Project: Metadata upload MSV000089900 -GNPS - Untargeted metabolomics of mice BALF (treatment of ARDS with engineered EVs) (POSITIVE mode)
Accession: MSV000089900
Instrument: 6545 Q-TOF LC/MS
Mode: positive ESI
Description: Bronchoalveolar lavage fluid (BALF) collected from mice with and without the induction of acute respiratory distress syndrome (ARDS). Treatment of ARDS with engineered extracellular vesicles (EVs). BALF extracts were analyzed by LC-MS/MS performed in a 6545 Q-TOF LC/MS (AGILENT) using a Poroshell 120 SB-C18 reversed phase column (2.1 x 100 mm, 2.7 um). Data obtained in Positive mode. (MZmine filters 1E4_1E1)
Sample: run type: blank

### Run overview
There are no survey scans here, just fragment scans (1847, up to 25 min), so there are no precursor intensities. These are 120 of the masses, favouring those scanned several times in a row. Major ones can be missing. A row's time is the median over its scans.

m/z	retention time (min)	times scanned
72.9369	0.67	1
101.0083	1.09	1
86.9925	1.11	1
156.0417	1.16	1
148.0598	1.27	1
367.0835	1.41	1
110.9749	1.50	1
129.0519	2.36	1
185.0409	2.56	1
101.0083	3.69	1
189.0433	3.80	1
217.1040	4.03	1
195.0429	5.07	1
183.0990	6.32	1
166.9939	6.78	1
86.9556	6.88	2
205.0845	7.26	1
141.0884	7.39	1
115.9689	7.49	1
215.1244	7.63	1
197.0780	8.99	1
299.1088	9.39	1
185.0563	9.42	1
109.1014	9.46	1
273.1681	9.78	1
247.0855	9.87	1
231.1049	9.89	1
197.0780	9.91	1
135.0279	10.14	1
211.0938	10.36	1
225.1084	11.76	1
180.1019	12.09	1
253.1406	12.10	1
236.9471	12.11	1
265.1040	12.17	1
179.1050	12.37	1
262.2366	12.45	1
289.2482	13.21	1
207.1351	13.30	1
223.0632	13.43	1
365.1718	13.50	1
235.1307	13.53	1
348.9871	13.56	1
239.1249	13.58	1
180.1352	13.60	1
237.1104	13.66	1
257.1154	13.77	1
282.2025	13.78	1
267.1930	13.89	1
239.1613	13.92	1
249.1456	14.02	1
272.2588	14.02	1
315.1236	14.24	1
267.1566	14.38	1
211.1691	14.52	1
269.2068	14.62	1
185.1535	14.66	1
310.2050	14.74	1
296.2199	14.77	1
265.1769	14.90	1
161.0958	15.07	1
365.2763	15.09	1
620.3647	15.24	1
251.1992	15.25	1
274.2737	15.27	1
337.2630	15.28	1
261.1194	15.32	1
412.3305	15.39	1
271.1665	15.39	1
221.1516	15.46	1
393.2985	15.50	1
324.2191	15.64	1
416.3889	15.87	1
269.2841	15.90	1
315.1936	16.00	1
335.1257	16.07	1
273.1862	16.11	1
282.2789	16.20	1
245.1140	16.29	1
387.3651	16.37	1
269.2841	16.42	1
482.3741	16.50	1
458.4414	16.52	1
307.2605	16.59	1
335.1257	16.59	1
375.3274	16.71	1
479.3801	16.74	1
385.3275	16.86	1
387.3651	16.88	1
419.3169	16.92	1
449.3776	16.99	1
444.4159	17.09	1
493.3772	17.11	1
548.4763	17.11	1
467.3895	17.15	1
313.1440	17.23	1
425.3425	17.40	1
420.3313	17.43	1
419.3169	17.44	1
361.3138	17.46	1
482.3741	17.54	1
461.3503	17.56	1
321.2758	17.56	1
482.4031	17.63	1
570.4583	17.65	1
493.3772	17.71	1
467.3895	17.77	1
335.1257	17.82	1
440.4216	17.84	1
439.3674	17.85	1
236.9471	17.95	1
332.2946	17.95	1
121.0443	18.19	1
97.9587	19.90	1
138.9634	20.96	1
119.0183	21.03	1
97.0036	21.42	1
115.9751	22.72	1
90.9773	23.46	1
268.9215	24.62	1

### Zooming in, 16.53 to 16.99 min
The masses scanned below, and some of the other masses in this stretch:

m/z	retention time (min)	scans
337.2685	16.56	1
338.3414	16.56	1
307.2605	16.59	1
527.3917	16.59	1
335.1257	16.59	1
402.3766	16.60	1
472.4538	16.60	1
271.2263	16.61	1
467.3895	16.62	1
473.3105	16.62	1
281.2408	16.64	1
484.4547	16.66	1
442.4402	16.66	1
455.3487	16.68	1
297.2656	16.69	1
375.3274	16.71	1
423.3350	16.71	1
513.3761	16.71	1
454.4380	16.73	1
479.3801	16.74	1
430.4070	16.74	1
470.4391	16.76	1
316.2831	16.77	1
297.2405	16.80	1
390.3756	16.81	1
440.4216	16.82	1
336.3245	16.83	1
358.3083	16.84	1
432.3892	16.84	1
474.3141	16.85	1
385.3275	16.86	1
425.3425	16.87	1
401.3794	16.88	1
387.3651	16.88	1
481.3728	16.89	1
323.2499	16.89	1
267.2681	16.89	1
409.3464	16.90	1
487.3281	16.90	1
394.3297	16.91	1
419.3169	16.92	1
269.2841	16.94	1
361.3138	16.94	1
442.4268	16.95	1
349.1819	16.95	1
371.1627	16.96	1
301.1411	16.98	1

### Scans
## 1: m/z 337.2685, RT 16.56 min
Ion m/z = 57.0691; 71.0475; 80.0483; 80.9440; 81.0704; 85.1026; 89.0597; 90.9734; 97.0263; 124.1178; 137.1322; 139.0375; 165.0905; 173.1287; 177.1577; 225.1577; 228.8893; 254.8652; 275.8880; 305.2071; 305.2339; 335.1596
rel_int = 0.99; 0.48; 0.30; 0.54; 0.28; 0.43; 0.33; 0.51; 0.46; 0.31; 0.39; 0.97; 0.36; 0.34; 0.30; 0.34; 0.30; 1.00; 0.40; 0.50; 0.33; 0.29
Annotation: No confident formula. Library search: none.

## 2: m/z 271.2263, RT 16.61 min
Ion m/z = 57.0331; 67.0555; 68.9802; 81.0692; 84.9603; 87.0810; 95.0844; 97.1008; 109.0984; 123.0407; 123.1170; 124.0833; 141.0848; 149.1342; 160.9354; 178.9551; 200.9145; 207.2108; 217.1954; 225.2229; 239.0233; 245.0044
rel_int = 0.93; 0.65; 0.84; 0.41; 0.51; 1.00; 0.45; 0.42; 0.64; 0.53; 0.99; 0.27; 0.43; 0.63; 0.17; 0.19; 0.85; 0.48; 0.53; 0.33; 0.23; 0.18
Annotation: Best ion formula, uncertain: C16H31O3+. Estimated probability 0.61.
Annotated peaks:
57.0331: C3H5O+
67.0555: C5H7+
81.0692: C6H9+
87.0810: C5H11O+
95.0844: C7H11+
97.1008: C7H13+
123.1170: C9H15+
149.1342: C11H17+
207.2108: C15H27+ loss of CH2O2 + H2O
217.1954: C16H25+ loss of 3 H2O
225.2229: C15H29O+ loss of CH2O2

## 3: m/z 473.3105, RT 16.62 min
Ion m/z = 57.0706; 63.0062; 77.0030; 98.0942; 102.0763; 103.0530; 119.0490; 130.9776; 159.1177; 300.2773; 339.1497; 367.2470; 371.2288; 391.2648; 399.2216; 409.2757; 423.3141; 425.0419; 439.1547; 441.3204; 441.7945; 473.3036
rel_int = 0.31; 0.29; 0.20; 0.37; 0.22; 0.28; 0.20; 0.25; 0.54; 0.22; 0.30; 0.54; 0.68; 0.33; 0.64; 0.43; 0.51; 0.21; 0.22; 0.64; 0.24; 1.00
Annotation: No confident formula. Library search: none.

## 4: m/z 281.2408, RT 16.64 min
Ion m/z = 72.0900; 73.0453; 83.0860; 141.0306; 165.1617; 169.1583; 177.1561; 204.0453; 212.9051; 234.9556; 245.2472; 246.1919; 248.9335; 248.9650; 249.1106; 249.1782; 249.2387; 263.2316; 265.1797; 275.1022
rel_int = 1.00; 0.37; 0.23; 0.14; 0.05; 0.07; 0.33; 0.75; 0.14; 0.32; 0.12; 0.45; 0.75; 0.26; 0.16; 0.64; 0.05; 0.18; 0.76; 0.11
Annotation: Neutral losses: H2O to 263.2316. No confident formula. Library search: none.

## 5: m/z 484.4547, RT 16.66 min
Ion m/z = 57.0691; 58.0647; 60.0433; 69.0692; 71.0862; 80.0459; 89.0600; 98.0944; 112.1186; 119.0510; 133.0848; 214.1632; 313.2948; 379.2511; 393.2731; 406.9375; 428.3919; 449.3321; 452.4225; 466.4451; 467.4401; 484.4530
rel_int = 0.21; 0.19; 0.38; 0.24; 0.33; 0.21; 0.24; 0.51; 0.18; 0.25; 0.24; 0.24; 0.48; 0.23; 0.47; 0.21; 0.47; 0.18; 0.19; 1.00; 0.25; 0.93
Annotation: Neutral losses: H2O to 466.4451, C4H8 to 428.3919. No confident formula. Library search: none.

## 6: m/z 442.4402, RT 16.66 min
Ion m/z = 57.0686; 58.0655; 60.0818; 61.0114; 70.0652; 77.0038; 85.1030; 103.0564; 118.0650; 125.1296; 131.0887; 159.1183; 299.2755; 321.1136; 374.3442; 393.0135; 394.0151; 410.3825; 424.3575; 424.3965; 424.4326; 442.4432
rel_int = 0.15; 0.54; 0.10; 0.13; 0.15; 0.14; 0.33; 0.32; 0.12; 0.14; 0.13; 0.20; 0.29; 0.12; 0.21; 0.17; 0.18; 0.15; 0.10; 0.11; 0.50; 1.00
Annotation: No confident formula. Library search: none.

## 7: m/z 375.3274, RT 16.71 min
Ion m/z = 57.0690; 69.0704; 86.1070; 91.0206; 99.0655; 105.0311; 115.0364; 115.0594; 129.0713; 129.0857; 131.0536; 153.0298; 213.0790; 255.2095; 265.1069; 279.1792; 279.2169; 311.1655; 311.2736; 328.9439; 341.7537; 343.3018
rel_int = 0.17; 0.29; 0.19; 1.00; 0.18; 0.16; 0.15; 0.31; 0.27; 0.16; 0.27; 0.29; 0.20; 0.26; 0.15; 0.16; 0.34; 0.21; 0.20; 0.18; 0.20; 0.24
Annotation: Neutral losses: CH4O to 343.3018. No confident formula. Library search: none.

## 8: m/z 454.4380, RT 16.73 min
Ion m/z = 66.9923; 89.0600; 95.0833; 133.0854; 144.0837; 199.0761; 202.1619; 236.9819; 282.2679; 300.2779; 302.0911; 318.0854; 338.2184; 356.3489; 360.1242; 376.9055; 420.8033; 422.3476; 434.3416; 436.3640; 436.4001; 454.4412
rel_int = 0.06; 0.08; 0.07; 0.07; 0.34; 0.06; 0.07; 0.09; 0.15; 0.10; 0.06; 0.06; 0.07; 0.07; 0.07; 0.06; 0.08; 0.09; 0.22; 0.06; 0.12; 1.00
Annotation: No confident formula. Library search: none.

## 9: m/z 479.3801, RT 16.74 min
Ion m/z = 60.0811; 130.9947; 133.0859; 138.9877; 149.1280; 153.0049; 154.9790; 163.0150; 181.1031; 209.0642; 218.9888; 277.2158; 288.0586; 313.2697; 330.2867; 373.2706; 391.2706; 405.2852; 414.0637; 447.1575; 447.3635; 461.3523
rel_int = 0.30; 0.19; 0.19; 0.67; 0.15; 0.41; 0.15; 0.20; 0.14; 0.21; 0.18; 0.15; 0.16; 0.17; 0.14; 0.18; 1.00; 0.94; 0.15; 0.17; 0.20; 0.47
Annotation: No confident formula. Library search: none.

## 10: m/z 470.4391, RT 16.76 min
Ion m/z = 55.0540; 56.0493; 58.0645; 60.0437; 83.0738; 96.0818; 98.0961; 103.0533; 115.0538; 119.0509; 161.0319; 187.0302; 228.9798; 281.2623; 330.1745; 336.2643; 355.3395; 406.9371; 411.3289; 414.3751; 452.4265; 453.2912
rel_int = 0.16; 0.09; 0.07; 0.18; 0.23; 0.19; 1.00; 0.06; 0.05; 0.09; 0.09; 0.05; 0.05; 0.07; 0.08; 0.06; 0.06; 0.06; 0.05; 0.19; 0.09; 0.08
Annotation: Neutral losses: C4H8 to 414.3751. Formula candidates: C32H56NO+ 0.89. The first would be C32H55NO as [M+H]+. If C32H56NO+: fragments: 452.4265 C32H54N+, 414.3751 C28H48NO+, 355.3395 C26H43+, 119.0509 C8H7O+, 115.0538 C9H7+, 103.0533 C8H7+, 98.0961 C6H12N+, 96.0818 C6H10N+, 60.0437 C2H6NO+, 58.0645 C3H8N+, 56.0493 C3H6N+, 55.0540 C4H7+. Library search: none.

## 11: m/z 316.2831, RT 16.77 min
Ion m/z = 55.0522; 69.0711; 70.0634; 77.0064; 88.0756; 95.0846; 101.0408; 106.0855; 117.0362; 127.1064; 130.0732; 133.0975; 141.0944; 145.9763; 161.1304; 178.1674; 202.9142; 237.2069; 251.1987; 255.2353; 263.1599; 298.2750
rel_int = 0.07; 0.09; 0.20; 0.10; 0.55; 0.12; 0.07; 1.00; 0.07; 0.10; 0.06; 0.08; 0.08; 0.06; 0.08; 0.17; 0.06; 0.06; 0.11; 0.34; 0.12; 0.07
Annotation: Likely formula C18H37NO3 ([M+H]+, ion C18H38NO3+). Estimated probability 0.84.
Chance of each structure for C18H37NO3 [M+H]+:
43% N,N-bis(2-hydroxyethyl)tetradecanamide, CCCCCCCCCCCCCC(=O)N(CCO)CCO
57% not listed
Annotated peaks:
69.0711: C5H9+
70.0634: C4H8N+
88.0756: C4H10NO+
95.0846: C7H11+
106.0855: C4H12NO2+
298.2750: C18H36NO2+ loss of H2O

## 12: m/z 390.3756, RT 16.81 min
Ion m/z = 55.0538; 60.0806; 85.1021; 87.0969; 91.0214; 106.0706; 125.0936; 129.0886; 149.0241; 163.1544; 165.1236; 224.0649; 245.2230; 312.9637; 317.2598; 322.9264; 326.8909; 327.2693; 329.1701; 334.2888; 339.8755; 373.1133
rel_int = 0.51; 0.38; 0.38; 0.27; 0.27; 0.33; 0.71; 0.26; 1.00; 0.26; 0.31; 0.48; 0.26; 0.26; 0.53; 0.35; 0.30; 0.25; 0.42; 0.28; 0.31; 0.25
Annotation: No confident formula. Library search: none.

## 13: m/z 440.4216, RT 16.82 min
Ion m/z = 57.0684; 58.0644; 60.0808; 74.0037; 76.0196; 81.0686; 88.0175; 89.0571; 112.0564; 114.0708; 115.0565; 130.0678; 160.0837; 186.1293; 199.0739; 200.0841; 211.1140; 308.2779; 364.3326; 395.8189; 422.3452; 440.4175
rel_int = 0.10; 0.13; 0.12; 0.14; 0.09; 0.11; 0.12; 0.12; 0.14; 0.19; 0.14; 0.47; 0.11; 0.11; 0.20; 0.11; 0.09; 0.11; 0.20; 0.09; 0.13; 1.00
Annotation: No confident formula. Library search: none.

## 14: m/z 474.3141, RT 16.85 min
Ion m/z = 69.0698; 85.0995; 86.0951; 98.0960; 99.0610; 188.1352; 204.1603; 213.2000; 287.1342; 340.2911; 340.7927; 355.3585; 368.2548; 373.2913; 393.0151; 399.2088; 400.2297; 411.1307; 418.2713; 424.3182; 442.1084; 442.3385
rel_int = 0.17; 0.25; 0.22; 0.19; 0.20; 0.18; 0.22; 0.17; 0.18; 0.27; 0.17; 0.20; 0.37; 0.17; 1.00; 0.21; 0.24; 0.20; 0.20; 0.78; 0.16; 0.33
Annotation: No confident formula. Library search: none.

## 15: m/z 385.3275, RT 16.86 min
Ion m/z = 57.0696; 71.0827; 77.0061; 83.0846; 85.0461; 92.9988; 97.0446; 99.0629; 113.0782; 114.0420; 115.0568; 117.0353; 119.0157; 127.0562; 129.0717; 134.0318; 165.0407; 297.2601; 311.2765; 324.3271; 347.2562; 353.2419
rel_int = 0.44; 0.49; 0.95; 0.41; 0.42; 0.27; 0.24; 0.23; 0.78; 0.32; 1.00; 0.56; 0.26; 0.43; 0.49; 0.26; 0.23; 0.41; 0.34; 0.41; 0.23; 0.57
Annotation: No confident formula. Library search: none.

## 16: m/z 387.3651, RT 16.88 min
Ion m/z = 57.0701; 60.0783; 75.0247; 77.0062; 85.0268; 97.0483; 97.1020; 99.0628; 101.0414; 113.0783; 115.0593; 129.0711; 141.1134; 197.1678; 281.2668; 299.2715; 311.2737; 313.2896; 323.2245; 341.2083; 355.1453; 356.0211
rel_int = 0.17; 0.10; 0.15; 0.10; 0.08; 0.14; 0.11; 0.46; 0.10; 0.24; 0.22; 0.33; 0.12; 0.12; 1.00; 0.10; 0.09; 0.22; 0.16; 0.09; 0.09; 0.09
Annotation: No confident formula. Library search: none.

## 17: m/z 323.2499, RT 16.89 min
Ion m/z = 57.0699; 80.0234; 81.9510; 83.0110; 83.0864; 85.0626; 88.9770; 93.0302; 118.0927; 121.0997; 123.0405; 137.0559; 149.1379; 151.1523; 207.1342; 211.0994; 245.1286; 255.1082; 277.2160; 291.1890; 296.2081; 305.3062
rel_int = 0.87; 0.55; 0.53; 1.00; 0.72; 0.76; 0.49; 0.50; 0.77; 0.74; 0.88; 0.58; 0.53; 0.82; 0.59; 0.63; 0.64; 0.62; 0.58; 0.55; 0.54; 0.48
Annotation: No confident formula. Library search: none.

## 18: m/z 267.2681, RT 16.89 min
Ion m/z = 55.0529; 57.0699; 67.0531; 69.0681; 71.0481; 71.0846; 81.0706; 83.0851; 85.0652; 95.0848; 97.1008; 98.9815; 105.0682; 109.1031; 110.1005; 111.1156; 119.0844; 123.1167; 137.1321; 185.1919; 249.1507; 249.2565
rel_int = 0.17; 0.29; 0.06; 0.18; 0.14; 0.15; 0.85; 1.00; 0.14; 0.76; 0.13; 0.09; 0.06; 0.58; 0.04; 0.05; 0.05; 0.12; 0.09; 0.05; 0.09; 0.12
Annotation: Ion formula C18H35O+; adduct and structure open. Estimated probability 1.00. Class: Fatty Acyls.
Annotated peaks:
55.0529: C4H7+
57.0699: C4H9+
67.0531: C5H7+
69.0681: C5H9+
71.0481: C4H7O+
71.0846: C5H11+
81.0706: C6H9+
83.0851: C6H11+
85.0652: C5H9O+
95.0848: C7H11+
97.1008: C7H13+
111.1156: C8H15+
123.1167: C9H15+
137.1321: C10H17+
185.1919: C12H25O+ loss of C6H10
249.2565: C18H33+ loss of H2O

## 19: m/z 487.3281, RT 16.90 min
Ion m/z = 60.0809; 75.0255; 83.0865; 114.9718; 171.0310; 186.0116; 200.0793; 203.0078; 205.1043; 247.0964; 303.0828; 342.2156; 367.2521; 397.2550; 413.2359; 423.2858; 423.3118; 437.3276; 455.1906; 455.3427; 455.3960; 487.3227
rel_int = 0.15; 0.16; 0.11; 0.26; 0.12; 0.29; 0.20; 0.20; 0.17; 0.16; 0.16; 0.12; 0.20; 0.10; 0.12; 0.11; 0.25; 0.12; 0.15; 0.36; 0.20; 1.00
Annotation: Neutral losses: CH2O2 + H2O to 423.3118. No confident formula. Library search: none.

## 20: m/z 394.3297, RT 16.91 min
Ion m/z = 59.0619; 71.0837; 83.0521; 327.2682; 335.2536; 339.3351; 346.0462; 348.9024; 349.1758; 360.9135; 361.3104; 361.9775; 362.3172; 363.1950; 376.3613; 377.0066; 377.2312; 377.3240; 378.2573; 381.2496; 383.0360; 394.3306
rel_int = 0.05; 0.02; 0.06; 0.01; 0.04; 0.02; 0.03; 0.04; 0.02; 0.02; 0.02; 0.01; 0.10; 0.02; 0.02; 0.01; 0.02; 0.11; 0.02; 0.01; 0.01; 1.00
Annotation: Neutral losses: C3H9N to 335.2536. No confident formula. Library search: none.

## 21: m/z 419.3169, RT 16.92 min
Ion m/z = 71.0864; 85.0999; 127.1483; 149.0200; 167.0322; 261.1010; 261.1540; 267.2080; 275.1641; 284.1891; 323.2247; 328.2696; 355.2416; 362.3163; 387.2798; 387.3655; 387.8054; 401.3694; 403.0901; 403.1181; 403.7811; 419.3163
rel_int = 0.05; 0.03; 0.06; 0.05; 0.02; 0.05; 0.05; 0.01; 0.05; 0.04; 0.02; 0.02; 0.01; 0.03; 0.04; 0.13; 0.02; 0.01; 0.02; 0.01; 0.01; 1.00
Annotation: Best ion formula, uncertain: C26H43O4+.

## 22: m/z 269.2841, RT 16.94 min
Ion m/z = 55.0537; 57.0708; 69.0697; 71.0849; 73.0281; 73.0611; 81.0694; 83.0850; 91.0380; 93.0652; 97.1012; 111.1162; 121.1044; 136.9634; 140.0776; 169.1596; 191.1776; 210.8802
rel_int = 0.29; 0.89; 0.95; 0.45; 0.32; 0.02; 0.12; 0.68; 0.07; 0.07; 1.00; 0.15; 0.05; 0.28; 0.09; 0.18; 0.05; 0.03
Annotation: A weak lead: FOH 18:1, C18H36O, [M+H]+. Estimated probability 0.61.
Annotated peaks:
55.0537: C4H7+
57.0708: C4H9+
69.0697: C5H9+
71.0849: C5H11+
81.0694: C6H9+
83.0850: C6H11+
97.1012: C7H13+
111.1162: C8H15+
169.1596: C11H21O+

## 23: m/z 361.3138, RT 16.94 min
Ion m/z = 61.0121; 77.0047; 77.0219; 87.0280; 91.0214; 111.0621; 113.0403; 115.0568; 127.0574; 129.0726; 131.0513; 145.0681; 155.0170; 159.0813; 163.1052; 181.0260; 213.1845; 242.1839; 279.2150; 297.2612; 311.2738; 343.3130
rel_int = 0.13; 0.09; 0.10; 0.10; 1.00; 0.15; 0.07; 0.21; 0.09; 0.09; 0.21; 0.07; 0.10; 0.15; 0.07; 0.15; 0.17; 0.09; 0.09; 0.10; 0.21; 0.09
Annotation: No confident formula. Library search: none.

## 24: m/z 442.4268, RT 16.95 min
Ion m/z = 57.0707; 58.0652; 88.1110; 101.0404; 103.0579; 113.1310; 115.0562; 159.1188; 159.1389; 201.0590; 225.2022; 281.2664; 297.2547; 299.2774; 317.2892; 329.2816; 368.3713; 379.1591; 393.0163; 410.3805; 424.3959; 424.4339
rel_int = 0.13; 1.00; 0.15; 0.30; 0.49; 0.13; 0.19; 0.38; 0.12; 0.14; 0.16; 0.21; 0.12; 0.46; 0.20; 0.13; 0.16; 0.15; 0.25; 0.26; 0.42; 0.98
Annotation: Best ion formula, uncertain: C27H56NO3+. Much of the strong signal is not assigned to this ion.

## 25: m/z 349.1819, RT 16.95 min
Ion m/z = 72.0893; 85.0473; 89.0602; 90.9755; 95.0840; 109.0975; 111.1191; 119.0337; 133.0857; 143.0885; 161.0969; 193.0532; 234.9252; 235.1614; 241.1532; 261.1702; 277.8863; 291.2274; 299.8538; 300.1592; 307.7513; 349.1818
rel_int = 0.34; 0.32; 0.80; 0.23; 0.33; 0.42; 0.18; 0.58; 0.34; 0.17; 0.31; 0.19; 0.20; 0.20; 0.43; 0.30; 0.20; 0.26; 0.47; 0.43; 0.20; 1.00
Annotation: No confident formula. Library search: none.

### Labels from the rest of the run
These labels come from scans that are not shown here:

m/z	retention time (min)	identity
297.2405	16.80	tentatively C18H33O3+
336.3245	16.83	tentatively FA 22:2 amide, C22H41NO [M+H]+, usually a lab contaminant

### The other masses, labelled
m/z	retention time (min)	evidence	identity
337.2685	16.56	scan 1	unknown
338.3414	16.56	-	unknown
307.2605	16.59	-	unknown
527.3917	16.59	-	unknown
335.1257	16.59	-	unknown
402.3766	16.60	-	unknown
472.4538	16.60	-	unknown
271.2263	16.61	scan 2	tentatively C16H31O3+
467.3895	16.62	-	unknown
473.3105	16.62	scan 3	unknown
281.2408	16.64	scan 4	unknown
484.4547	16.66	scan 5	unknown
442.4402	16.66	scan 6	unknown
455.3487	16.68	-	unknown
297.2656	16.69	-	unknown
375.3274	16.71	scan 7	unknown
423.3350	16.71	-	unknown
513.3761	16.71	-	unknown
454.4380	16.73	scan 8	unknown
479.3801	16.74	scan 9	unknown
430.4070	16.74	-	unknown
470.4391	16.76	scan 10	unknown
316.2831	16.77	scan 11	probably C18H37NO3 [M+H]+
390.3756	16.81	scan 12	unknown
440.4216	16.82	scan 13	unknown
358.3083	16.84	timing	probably [M+Na]+ of the molecule that gives 336.3245 (tentatively FA 22:2 amide), usually a lab contaminant
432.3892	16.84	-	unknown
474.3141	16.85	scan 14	unknown
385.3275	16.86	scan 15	unknown
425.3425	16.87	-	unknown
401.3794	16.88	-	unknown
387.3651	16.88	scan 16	unknown
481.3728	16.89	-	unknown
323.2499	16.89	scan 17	unknown
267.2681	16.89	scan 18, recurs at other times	C18H35O+ (perhaps background, or a peak's tail)
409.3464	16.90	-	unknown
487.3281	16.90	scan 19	unknown
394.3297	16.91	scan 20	unknown
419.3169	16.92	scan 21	tentatively C26H43O4+
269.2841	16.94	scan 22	tentatively FOH 18:1, C18H36O [M+H]+
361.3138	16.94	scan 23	unknown
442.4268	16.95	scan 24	tentatively C27H56NO3+ (the spectrum may be mixed)
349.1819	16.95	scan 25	unknown
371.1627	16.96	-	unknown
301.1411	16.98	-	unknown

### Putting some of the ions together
- At 16.83 min, 2 masses probably come from one molecule, tentatively FA 22:2 amide (C22H41NO), usually a lab contaminant: 336.3245 [M+H]+ and 358.3083 [M+Na]+.